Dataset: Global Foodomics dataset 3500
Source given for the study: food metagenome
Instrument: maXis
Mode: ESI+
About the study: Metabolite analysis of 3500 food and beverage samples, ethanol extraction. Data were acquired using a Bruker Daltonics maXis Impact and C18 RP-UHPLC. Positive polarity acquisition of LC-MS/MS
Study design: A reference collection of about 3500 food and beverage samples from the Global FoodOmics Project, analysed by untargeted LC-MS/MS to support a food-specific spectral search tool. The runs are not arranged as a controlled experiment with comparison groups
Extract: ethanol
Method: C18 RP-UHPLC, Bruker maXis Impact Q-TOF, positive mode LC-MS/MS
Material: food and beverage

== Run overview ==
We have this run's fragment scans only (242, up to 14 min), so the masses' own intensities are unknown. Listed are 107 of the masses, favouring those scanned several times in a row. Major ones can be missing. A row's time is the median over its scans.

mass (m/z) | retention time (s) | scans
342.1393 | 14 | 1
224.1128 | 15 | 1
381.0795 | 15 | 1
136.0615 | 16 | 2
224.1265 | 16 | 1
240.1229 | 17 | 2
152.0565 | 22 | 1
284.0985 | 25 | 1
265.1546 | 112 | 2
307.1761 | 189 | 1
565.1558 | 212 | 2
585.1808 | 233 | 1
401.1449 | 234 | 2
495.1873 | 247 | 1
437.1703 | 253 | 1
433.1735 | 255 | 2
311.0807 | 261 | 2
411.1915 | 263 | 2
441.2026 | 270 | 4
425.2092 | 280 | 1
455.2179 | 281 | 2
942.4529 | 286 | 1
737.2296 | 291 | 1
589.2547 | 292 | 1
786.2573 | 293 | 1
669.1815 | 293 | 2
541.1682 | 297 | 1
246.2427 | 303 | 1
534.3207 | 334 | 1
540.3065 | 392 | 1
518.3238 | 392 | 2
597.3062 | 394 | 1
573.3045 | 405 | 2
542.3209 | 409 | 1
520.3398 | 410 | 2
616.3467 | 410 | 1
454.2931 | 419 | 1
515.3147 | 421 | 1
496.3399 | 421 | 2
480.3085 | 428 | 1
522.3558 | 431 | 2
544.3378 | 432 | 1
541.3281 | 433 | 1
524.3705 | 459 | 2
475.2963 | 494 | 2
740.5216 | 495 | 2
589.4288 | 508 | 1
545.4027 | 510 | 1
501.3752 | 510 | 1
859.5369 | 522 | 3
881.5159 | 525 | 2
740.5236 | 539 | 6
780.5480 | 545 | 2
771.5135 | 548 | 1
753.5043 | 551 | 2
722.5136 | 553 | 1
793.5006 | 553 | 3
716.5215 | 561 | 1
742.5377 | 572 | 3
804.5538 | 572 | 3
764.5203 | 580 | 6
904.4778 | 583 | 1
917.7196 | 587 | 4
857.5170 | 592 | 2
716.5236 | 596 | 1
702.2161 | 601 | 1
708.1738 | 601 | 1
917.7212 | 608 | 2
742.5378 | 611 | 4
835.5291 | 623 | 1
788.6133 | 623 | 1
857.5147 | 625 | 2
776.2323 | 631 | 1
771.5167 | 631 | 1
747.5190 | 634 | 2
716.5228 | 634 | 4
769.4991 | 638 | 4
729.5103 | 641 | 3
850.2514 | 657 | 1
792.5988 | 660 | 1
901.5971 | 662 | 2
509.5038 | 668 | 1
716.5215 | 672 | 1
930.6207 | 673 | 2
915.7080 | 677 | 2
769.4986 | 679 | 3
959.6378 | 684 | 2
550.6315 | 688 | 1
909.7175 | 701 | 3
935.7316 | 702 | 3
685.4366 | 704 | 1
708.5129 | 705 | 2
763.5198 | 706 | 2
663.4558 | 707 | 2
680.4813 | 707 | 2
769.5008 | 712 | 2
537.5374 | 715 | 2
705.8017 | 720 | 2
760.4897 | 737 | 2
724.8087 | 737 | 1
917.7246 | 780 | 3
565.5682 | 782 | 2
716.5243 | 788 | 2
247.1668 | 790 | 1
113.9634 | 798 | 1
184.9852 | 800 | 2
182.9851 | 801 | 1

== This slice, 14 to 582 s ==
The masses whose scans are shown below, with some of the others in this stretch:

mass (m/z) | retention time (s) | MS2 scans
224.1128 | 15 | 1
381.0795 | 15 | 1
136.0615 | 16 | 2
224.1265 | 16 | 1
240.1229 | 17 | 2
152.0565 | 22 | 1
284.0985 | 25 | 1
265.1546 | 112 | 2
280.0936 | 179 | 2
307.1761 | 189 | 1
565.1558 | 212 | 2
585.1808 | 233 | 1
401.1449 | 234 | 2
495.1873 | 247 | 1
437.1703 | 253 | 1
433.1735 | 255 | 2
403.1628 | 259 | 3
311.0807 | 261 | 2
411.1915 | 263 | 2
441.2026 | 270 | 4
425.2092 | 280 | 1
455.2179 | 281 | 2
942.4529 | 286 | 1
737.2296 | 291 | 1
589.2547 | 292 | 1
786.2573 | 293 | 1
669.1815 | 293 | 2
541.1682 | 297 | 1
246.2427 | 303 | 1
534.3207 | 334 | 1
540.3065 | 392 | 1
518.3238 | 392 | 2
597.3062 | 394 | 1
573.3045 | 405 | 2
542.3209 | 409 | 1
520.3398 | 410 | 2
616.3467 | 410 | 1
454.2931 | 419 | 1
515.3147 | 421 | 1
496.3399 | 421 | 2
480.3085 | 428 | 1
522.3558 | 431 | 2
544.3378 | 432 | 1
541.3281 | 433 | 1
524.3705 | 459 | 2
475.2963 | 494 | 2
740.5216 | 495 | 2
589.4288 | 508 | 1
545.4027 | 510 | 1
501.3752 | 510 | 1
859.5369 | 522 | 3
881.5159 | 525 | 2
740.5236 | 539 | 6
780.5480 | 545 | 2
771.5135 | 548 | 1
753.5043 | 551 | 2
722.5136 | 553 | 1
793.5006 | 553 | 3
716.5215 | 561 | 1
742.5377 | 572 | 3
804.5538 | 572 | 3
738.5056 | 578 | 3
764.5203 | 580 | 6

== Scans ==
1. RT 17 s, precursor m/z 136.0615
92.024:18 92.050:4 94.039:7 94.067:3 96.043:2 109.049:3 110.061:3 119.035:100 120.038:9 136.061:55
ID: Level 2: Adenine | C5H5N5 | [M+H]+ | Nc1ncnc2[nH]cnc12.
Peak formulas, by exact mass: 92.024: C4H2N3+ loss of CH4N2 | 119.035: C5H3N4+ loss of NH3 | 136.061: precursor

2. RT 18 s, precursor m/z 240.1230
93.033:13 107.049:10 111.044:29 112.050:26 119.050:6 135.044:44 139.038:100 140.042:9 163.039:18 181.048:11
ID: Ion formula C12H18NO4+; adduct and structure open. A better scan would help confirm this.
Peak formulas, by exact mass: 93.033: C6H5O+ loss of C6H13NO3 | 107.049: C7H7O+ loss of C5H11NO3 | 111.044: C6H7O2+ loss of C6H11NO2 | 119.050: C8H7O+ loss of C4H11NO3 | 135.044: C8H7O2+ loss of C4H11NO2 | 139.038: C7H7O3+ loss of C5H11NO | 163.039: C9H7O3+

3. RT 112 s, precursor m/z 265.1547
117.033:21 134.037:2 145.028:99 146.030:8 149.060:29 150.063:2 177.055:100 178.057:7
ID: Neutral formula C14H20N2O3 ([M+H]+); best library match Feruloylputrescine, SMILES C(=CC(=O)NCCCCN)c1ccc(O)c(OC)c1.
Peak formulas, by exact mass: 117.033: C8H5O+ loss of C6H16N2O2 | 145.028: C9H5O2+ | 149.060: C9H9O2+ (piece *C=Cc1ccc(O)c(OC)c1) | 177.055: C10H9O3+ feruloyl acylium

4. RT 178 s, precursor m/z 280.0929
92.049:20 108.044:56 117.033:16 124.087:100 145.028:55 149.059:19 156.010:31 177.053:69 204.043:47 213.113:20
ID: Candidate ion formulas, none certain: C12H14N3O5+ 0.67. If right, neutral C12H13N3O5, [M+H]+. Assuming C12H14N3O5+: fragments: 149.059 C9H9O2+, 145.028 C9H5O2+, 124.087 C6H10N3+, 117.033 C8H5O+, 108.044 C6H6NO+, 92.049 C6H6N+.

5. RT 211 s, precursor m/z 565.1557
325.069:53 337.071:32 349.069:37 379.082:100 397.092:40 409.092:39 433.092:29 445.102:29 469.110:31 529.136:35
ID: Ion formula C26H29O14+; adduct and structure open.

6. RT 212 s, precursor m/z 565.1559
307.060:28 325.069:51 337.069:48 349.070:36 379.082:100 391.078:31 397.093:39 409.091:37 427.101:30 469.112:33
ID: Ion formula C26H29O14+; adduct and structure open.
Peak formulas, by exact mass: 307.060: C18H11O5+ | 325.069: C18H13O6+ | 427.101: C22H19O9+ loss of C4H10O5 | 469.112: C24H21O10+

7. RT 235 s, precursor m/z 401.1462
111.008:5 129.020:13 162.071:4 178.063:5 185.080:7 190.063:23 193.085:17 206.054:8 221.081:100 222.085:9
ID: Ion C18H25O10+, likely [M+H]+ of C18H24O10; structure open.
Peak formulas, by exact mass: 111.008: C5H3O3+ | 185.080: C9H13O4+ | 190.063: C11H10O3+• | 193.085: C11H13O3+ | 221.081: C12H13O4+ loss of C6H12O6

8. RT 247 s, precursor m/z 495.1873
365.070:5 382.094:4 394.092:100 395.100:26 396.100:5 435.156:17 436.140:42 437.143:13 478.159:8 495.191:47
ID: Candidate ion formulas, none certain: C25H27N4O7+ 0.79. If right, neutral C25H26N4O7, [M+H]+. Assuming C25H27N4O7+: assigned ions: 478.159 C25H24N3O7+, 436.140 C24H22NO7+, 435.156 C24H23N2O6+, 394.092 C21H16NO7+.

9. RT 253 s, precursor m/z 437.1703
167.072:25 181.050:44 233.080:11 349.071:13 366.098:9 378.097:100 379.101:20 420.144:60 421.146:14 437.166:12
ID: Mass differences fit NH3 to 420.144, C3H9N to 378.097.

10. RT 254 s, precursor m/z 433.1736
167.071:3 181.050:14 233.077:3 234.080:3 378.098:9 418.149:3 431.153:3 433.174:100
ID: Ion formula probably C23H26N2NaO5+.
Peak formulas, by exact mass: 167.071: C10H10NNa+• | 181.050: C9H9O4+ | 418.149: C22H23N2NaO5+• | 433.174: precursor

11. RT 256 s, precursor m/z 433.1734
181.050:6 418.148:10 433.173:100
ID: Ion formula probably C23H26N2NaO5+. A better scan would help confirm this.
Peak formulas, by exact mass: 181.050: C9H9O4+ | 418.148: C22H23N2NaO5+• | 433.173: precursor

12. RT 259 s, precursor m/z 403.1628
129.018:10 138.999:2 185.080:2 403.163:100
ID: Ion formula probably C22H24N2NaO4+. Another ion of the same compound would help confirm this.
Peak formulas, by exact mass: 129.018: C5H5O4+ | 138.999: C4H4NaO4+ | 403.163: precursor

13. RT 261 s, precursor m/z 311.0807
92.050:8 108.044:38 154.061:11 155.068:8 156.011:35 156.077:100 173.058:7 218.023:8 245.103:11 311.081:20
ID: [M+H]+ of C12H14N4O4S, probably Sulfadimethoxine, COc1cc(NS(=O)(=O)c2ccc(N)cc2)nc(OC)n1. Likely class: Benzene and substituted derivatives.
Possible structures for C12H14N4O4S [M+H]+ (probability): 79% Sulfadimethoxine, COc1cc(NS(=O)(=O)c2ccc(N)cc2)nc(OC)n1 | 9% sulphamoprine, COc1cc(OC)nc(NS(=O)(=O)c2ccc(N)cc2)n1 | 5% Sulfadoxine, COc1ncnc(NS(=O)(=O)c2ccc(N)cc2)c1OC | 7% something else
Peak formulas, by exact mass: 92.050: C6H6N+ (piece *c1ccc(N)cc1) | 108.044: C6H6NO+ | 154.061: C6H8N3O2+ (piece *Nc1cc(OC)nc(OC)n1) | 156.011: C6H6NO2S+ (piece *S(=O)(=O)c1ccc(N)cc1) | 156.077: C6H10N3O2+ (piece *Nc1cc(OC)nc(OC)n1) | 218.023: C6H8N3O4S+ (piece *S(=O)(=O)Nc1cc(OC)nc(OC)n1) | 245.103: C12H13N4O2+ loss of H2O2S | 311.081: precursor

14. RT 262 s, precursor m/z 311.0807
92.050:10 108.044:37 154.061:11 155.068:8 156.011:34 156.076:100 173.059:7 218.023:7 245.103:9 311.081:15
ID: [M+H]+ of C12H14N4O4S, probably Sulfadimethoxine, COc1cc(NS(=O)(=O)c2ccc(N)cc2)nc(OC)n1. Likely class: Benzene and substituted derivatives.
Possible structures for C12H14N4O4S [M+H]+ (probability): 79% Sulfadimethoxine, COc1cc(NS(=O)(=O)c2ccc(N)cc2)nc(OC)n1 | 9% sulphamoprine, COc1cc(OC)nc(NS(=O)(=O)c2ccc(N)cc2)n1 | 5% Sulfadoxine, COc1ncnc(NS(=O)(=O)c2ccc(N)cc2)c1OC | 7% something else
Peak formulas, by exact mass: 92.050: C6H6N+ (piece *c1ccc(N)cc1) | 108.044: C6H6NO+ | 154.061: C6H8N3O2+ (piece *Nc1cc(OC)nc(OC)n1) | 156.011: C6H6NO2S+ (piece *S(=O)(=O)c1ccc(N)cc1) | 156.076: C6H10N3O2+ (piece *Nc1cc(OC)nc(OC)n1) | 218.023: C6H8N3O4S+ (piece *S(=O)(=O)Nc1cc(OC)nc(OC)n1) | 245.103: C12H13N4O2+ loss of H2O2S | 311.081: precursor

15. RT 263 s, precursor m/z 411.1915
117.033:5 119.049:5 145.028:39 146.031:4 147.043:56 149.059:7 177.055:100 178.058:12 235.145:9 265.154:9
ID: [M+H]+ of C23H26N2O5, probably COc1cc(C=CC(=O)NCCCCNC(=O)C=Cc2ccc(O)cc2)ccc1O.
Possible structures for C23H26N2O5 [M+H]+ (probability): 73% COc1cc(C=CC(=O)NCCCCNC(=O)C=Cc2ccc(O)cc2)ccc1O | 4% Coumaroyl feruloylputrescine, COc1cc(C=CC(=O)N(CCCCN)C(=O)C=Cc2ccc(O)cc2)ccc1O | 23% something else
Peak formulas, by exact mass: 117.033: C8H5O+ | 119.049: C8H7O+ (piece *C=Cc1ccc(O)cc1) | 145.028: C9H5O2+ | 147.043: C9H7O2+ coumaroyl acylium | 149.059: C9H9O2+ | 177.055: C10H9O3+ feruloyl acylium | 235.145: C13H19N2O2+ (piece *NCCCCNC(=O)C=Cc1ccc(O)cc1) | 265.154: C14H21N2O3+ loss of C9H6O2

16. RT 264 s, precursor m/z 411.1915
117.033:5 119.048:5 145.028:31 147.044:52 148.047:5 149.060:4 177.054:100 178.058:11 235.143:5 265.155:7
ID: [M+H]+ of C23H26N2O5, probably COc1cc(C=CC(=O)NCCCCNC(=O)C=Cc2ccc(O)cc2)ccc1O.
Possible structures for C23H26N2O5 [M+H]+ (probability): 72% COc1cc(C=CC(=O)NCCCCNC(=O)C=Cc2ccc(O)cc2)ccc1O | 4% Coumaroyl feruloylputrescine, COc1cc(C=CC(=O)N(CCCCN)C(=O)C=Cc2ccc(O)cc2)ccc1O | 24% something else
Peak formulas, by exact mass: 117.033: C8H5O+ | 119.048: C8H7O+ (piece *C=Cc1ccc(O)cc1) | 145.028: C9H5O2+ | 147.044: C9H7O2+ coumaroyl acylium | 177.054: C10H9O3+ feruloyl acylium | 235.143: C13H19N2O2+ (piece *NCCCCNC(=O)C=Cc1ccc(O)cc1) | 265.155: C14H21N2O3+ loss of C9H6O2

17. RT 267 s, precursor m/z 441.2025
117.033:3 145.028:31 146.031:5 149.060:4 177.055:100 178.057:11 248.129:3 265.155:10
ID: Formula C24H28N2O6, ion [M+H]+. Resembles Diferuloyl putrescine (COc1cc(C=CC(=O)NCCCCNC(=O)C=Cc2ccc(O)c(OC)c2)ccc1O) but not peak for peak; possibly an isomer.
Peak formulas, by exact mass: 117.033: C8H5O+ | 145.028: C9H5O2+ | 149.060: C9H9O2+ | 177.055: C10H9O3+ | 248.129: C14H18NO3+ loss of C10H11NO3 | 265.155: C14H21N2O3+ loss of C10H8O3

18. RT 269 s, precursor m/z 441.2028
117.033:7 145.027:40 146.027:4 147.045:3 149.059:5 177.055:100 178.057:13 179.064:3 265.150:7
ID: [M+H]+ of C24H28N2O6, probably Diferuloyl putrescine, COc1cc(C=CC(=O)NCCCCNC(=O)C=Cc2ccc(O)c(OC)c2)ccc1O. A better scan would help confirm this.
Possible structures for C24H28N2O6 [M+H]+ (probability): 70% Diferuloyl putrescine, COc1cc(C=CC(=O)NCCCCNC(=O)C=Cc2ccc(O)c(OC)c2)ccc1O | 30% something else
Peak formulas, by exact mass: 117.033: C8H5O+ | 149.059: C9H9O2+ (piece *C=Cc1ccc(O)c(OC)c1) | 177.055: C10H9O3+ feruloyl acylium

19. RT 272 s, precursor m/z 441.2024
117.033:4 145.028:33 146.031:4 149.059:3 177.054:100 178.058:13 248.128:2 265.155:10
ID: Level 2: Diferuloyl putrescine | C24H28N2O6 | [M+H]+ | COc1cc(C=CC(=O)NCCCCNC(=O)C=Cc2ccc(O)c(OC)c2)ccc1O Isomers are not excluded.
Peak formulas, by exact mass: 117.033: C8H5O+ | 145.028: C9H5O2+ | 149.059: C9H9O2+ (piece *C=Cc1ccc(O)c(OC)c1) | 177.054: C10H9O3+ feruloyl acylium | 248.128: C14H18NO3+ (piece *CCCCNC(=O)C=Cc1ccc(O)c(OC)c1) | 265.155: C14H21N2O3+ (piece *NCCCCNC(=O)C=Cc1ccc(O)c(OC)c1)

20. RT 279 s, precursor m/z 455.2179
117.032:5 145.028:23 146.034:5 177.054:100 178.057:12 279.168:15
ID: Ion C25H31N2O6+, likely [M+H]+ of C25H30N2O6; structure open.
Possible structures for C25H30N2O6 [M+H]+ (probability): 21% COc1cc(C=CC(=O)NCCCCCNC(=O)C=Cc2ccc(O)c(OC)c2)ccc1O (in silico) | 79% something else
Peak formulas, by exact mass: 117.032: C8H5O+ | 145.028: C9H5O2+ | 177.054: C10H9O3+

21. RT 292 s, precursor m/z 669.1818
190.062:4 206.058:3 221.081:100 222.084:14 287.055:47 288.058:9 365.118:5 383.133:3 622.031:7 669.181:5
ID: Ion formula probably C33H33O15+. A better scan would help confirm this.
Possible structures for C33H32O15 [M+H]+ (probability): 12% COc1cc(C=CC(=O)OCC2OC(Oc3cc4oc(-c5ccc(O)cc5)cc(=O)c4c(O)c3OC)C(O)C(O)C2O)cc(OC)c1O | 5% COc1cc(-c2cc(=O)c3c(O)cc(OC4OC(COC(=O)C=Cc5cc(OC)c(O)c(OC)c5)C(O)C(O)C4O)cc3o2)ccc1O (in silico) | 83% something else
Peak formulas, by exact mass: 221.081: C12H13O4+ | 287.055: C15H11O6+ | 365.118: C25H17O3+ | 669.181: precursor

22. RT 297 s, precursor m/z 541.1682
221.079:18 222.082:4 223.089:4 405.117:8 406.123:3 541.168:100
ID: Ion formula C26H30NaO11+; adduct and structure open.

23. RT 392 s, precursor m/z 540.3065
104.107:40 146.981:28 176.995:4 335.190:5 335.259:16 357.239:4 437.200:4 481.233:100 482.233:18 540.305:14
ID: Ion C26H48NNaO7P+, likely [M+Na]+ of C26H48NO7P; structure open.
Peak formulas, by exact mass: 104.107: C5H14NO+ | 146.981: C2H5NaO4P+ | 481.233: C23H39NaO7P+ loss of C3H9N | 540.305: precursor

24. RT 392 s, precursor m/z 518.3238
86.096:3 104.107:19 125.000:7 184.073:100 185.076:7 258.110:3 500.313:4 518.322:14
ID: Elutes with scan 23, and together they fit one molecule, C26H48NO7P, as [M+Na]+ there and [M+H]+ here. lysophosphatidylcholine; LPC 18:3; C26H48NO7P; [M+H]+. Double-bond position and branching are not determined.
Peak formulas, by exact mass: 104.107: C5H14NO+ | 125.000: C2H6O4P+ | 184.073: C5H15NO4P+ | 518.322: precursor

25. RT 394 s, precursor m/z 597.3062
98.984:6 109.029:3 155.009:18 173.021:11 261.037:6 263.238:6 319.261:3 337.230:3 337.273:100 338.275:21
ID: A weak lead: LPI 18:2, C27H49O12P, [M+H]+.
Peak formulas, by exact mass: 98.984: H4O4P+ | 155.009: C3H8O5P+ | 173.021: C3H10O6P+ | 261.037: C6H14O9P+ | 337.273: C21H37O3+

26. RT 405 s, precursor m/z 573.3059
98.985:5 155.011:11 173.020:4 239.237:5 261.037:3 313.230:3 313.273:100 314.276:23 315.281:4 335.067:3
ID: Likely the lipid LPI 16:0 (C25H49O12P, [M+H]+).
Peak formulas, by exact mass: 98.985: H4O4P+ | 155.011: C3H8O5P+ | 239.237: C16H31O+ | 313.273: C19H37O3+

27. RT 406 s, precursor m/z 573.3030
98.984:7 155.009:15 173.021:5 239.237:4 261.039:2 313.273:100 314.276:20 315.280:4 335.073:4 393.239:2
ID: Likely the lipid LPI 16:0 (C25H49O12P, [M+H]+).
Peak formulas, by exact mass: 98.984: H4O4P+ | 155.009: C3H8O5P+ | 173.021: C3H10O6P+ | 313.273: C19H37O3+ | 335.073: C9H20O11P+

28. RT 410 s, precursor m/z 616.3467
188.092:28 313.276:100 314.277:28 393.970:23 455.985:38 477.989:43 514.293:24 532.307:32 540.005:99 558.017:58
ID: Ion C27H55NO12P+, likely [M+H]+ of C27H54NO12P; structure open. Some main peaks are unassigned, so the spectrum may be mixed.

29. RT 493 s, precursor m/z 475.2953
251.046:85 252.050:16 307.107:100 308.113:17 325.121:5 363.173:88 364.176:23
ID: Ion C28H44O4P+, likely [M+H]+ of C28H43O4P; structure open.
Peak formulas, by exact mass: 251.046: C12H12O4P+ | 363.173: C20H28O4P+ loss of C8H16

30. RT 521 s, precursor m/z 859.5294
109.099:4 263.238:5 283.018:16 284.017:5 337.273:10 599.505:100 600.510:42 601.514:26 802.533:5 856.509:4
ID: A weak lead: PI 36:4, C45H79O13P, [M+H]+.
Peak formulas, by exact mass: 263.238: C18H31O+ | 337.273: C21H37O3+ | 599.505: C39H67O4+

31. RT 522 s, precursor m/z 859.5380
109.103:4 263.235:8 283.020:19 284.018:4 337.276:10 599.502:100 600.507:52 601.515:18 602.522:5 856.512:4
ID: A weak lead: PI 36:4, C45H79O13P, [M+H]+.
Peak formulas, by exact mass: 283.020: C8H12O9P+ | 599.502: C39H67O4+

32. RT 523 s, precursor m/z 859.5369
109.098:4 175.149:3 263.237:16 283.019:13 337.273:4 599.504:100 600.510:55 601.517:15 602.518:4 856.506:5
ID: A weak lead: PI 36:4, C45H79O13P, [M+H]+.
Peak formulas, by exact mass: 263.237: C18H31O+ | 599.504: C39H67O4+ | 600.510: C39H68O4+• | 601.517: C39H69O4+

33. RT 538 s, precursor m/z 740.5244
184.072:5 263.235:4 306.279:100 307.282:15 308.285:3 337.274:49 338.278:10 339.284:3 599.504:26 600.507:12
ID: Tentatively LNAPE 18:2/N-18:2, CCCCCC=CCC=CCCCCCCCC(=O)NCCOP(=O)(O)OCC(O)COC(=O)CCCCCCCC=CCC=CCCCCC or a related isomer (C41H74NO8P, [M+H]+). Likely class: Glycerophospholipids.
Peak formulas, by exact mass: 184.072: C5H15NO4P+ | 306.279: C20H36NO+ | 337.274: C21H37O3+ | 599.504: C39H67O4+ loss of C2H8NO4P

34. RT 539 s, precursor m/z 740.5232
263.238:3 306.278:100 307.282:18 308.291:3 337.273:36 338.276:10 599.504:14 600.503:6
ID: Tentatively LNAPE 18:2/N-18:2, CCCCCC=CCC=CCCCCCCCC(=O)NCCOP(=O)(O)OCC(O)COC(=O)CCCCCCCC=CCC=CCCCCC or a related isomer (C41H74NO8P, [M+H]+).
Peak formulas, by exact mass: 306.278: C20H36NO+ | 337.273: C21H37O3+ | 599.504: C39H67O4+ loss of C2H8NO4P

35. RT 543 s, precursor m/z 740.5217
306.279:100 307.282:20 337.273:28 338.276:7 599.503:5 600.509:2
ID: Tentatively LNAPE 18:2/N-18:2, CCCCCC=CCC=CCCCCCCCC(=O)NCCOP(=O)(O)OCC(O)COC(=O)CCCCCCCC=CCC=CCCCCC or a related isomer (C41H74NO8P, [M+H]+). Likely class: Glycerophospholipids.
Peak formulas, by exact mass: 306.279: C20H36NO+ | 337.273: C21H37O3+ | 599.503: C39H67O4+ loss of C2H8NO4P

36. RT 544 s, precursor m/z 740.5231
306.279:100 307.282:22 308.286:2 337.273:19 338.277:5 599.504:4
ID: Tentatively LNAPE 18:2/N-18:2, CCCCCC=CCC=CCCCCCCCC(=O)NCCOP(=O)(O)OCC(O)COC(=O)CCCCCCCC=CCC=CCCCCC or a related isomer (C41H74NO8P, [M+H]+). Likely class: Glycerophospholipids.
Peak formulas, by exact mass: 306.279: C20H36NO+ | 337.273: C21H37O3+

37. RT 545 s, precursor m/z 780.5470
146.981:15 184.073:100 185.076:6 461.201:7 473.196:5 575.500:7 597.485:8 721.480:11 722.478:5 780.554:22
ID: Ion formula probably C42H80NNaO8P+.
Peak formulas, by exact mass: 146.981: C2H5NaO4P+ | 780.554: precursor

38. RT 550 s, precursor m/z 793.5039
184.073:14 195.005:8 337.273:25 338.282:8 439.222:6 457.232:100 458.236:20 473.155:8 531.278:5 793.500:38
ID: Ion formula probably C42H75NaO10P+.
Peak formulas, by exact mass: 337.273: C21H37O3+ | 793.500: precursor

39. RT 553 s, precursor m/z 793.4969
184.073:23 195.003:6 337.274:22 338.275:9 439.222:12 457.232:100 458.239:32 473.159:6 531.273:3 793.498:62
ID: Ion formula probably C42H75NaO10P+.
Peak formulas, by exact mass: 195.003: C3H9NaO6P+ | 337.274: C21H37O3+ | 793.498: precursor

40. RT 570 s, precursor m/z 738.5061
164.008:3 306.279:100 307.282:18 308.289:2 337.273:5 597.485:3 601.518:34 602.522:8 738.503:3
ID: Ion C39H74NNaO8P+, likely [M+Na]+ of C39H74NO8P; structure open. Likely class: Glycerophospholipids.
Peak formulas, by exact mass: 306.279: C20H36NO+ | 337.273: C21H37O3+ | 738.503: precursor

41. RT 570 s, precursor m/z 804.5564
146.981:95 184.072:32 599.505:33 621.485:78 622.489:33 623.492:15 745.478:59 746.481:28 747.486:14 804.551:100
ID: A weak lead: PC 36:4, C44H80NO8P, [M+Na]+.
Peak formulas, by exact mass: 146.981: C2H5NaO4P+ | 745.478: C41H71NaO8P+ loss of C3H9N | 804.551: precursor

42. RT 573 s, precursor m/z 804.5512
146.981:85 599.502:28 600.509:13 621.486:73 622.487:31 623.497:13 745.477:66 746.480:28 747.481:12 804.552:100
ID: A weak lead: PC 36:4, C44H80NO8P, [M+Na]+.
Peak formulas, by exact mass: 146.981: C2H5NaO4P+ | 745.477: C41H71NaO8P+ loss of C3H9N | 804.552: precursor

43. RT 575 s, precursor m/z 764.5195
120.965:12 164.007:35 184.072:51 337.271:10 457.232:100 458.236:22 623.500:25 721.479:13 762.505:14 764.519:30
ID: Ion formula probably C41H76NNaO8P+.
Peak formulas, by exact mass: 164.007: C2H8NNaO4P+ | 337.271: C19H38NaO3+ | 457.232: C21H39NaO7P+ | 623.500: C39H68NaO4+ loss of C2H8NO4P | 721.479: C39H71NaO8P+ loss of C2H5N | 764.519: precursor

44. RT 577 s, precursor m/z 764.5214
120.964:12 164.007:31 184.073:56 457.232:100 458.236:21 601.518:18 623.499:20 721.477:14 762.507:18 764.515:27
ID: Ion formula probably C41H76NNaO8P+.
Peak formulas, by exact mass: 164.007: C2H8NNaO4P+ | 457.232: C21H39NaO7P+ | 623.499: C39H68NaO4+ loss of C2H8NO4P | 721.477: C39H71NaO8P+ loss of C2H5N | 764.515: precursor

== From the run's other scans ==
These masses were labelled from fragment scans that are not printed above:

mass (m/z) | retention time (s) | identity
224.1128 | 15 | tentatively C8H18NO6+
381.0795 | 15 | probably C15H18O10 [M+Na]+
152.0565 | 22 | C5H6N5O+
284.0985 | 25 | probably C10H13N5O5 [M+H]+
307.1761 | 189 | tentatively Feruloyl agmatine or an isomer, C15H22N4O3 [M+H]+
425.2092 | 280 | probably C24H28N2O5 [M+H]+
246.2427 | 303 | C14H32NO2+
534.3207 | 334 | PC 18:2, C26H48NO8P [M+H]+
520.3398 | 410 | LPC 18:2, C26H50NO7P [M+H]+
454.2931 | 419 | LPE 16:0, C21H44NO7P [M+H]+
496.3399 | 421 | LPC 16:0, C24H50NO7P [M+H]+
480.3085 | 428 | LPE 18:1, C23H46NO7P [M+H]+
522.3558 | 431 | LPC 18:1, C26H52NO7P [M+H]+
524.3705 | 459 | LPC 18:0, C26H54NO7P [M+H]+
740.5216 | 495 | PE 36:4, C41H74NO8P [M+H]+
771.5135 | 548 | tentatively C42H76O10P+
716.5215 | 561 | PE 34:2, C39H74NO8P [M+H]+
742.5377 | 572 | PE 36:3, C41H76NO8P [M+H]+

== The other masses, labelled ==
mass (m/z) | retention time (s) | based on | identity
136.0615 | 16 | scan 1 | putatively Adenine, C5H5N5 [M+H]+
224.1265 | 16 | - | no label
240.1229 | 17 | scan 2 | probably C12H18NO4+
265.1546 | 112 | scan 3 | putatively Feruloylputrescine, C14H20N2O3 [M+H]+
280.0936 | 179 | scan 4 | no label
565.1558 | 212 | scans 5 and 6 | probably C26H29O14+
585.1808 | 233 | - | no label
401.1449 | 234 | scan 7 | probably C18H24O10 [M+H]+
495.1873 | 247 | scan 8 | no label
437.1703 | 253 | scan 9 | no label
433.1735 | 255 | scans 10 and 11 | tentatively C23H26N2NaO5+
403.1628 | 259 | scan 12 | tentatively C22H24N2NaO4+
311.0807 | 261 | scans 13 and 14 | likely Sulfadimethoxine, C12H14N4O4S [M+H]+, often an added standard
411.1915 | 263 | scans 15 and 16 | likely COc1cc(C=CC(=O)NCCCCNC(=O)C=Cc2ccc(O)cc2)ccc1O, C23H26N2O5 [M+H]+
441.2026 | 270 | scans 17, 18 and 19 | likely Diferuloyl putrescine, C24H28N2O6 [M+H]+
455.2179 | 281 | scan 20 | probably C25H30N2O6 [M+H]+
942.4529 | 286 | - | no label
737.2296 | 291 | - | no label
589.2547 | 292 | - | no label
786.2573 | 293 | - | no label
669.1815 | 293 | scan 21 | tentatively C33H33O15+
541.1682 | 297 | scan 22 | probably C26H30NaO11+
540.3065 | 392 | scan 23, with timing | probably [M+Na]+ of the molecule that gives 518.3238 (LPC 18:3)
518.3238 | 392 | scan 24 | LPC 18:3, C26H48NO7P [M+H]+
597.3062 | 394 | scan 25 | tentatively LPI 18:2, C27H49O12P [M+H]+
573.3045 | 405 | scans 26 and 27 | likely LPI 16:0, C25H49O12P [M+H]+
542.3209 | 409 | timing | probably [M+Na]+ of the molecule that gives 520.3398 (LPC 18:2)
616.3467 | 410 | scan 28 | probably C27H54NO12P [M+H]+ (the spectrum may be mixed)
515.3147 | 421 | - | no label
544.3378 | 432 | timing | probably [M+Na]+ of the molecule that gives 522.3558 (LPC 18:1)
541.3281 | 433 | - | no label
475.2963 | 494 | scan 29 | probably C28H43O4P [M+H]+
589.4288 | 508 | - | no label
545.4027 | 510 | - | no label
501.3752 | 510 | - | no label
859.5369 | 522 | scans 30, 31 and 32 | tentatively PI 36:4, C45H79O13P [M+H]+
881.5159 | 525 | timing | probably [M+Na]+ of the molecule that gives 859.5369 (tentatively PI 36:4)
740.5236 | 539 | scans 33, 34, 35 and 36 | tentatively LNAPE 18:2/N-18:2 or an isomer, C41H74NO8P [M+H]+
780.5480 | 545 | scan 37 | tentatively C42H80NNaO8P+
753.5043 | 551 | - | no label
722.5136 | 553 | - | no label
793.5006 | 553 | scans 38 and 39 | tentatively C42H75NaO10P+
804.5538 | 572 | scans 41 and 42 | tentatively PC 36:4, C44H80NO8P [M+Na]+
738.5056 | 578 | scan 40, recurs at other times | probably C39H74NO8P [M+Na]+ (perhaps background, or a peak's tail)
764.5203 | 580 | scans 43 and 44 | tentatively C41H76NNaO8P+

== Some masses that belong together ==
- At 392 s, 2 masses probably come from one molecule, LPC 18:3 (C26H48NO7P): 518.3238 [M+H]+ and 540.3065 [M+Na]+.
- At 410 s, 2 masses probably come from one molecule, LPC 18:2 (C26H50NO7P): 520.3398 [M+H]+ and 542.3209 [M+Na]+.
- At 431 s, 2 masses probably come from one molecule, LPC 18:1 (C26H52NO7P): 522.3558 [M+H]+ and 544.3378 [M+Na]+.
- At 522 s, 2 masses probably come from one molecule, tentatively PI 36:4 (C45H79O13P): 859.5369 [M+H]+ and 881.5159 [M+Na]+.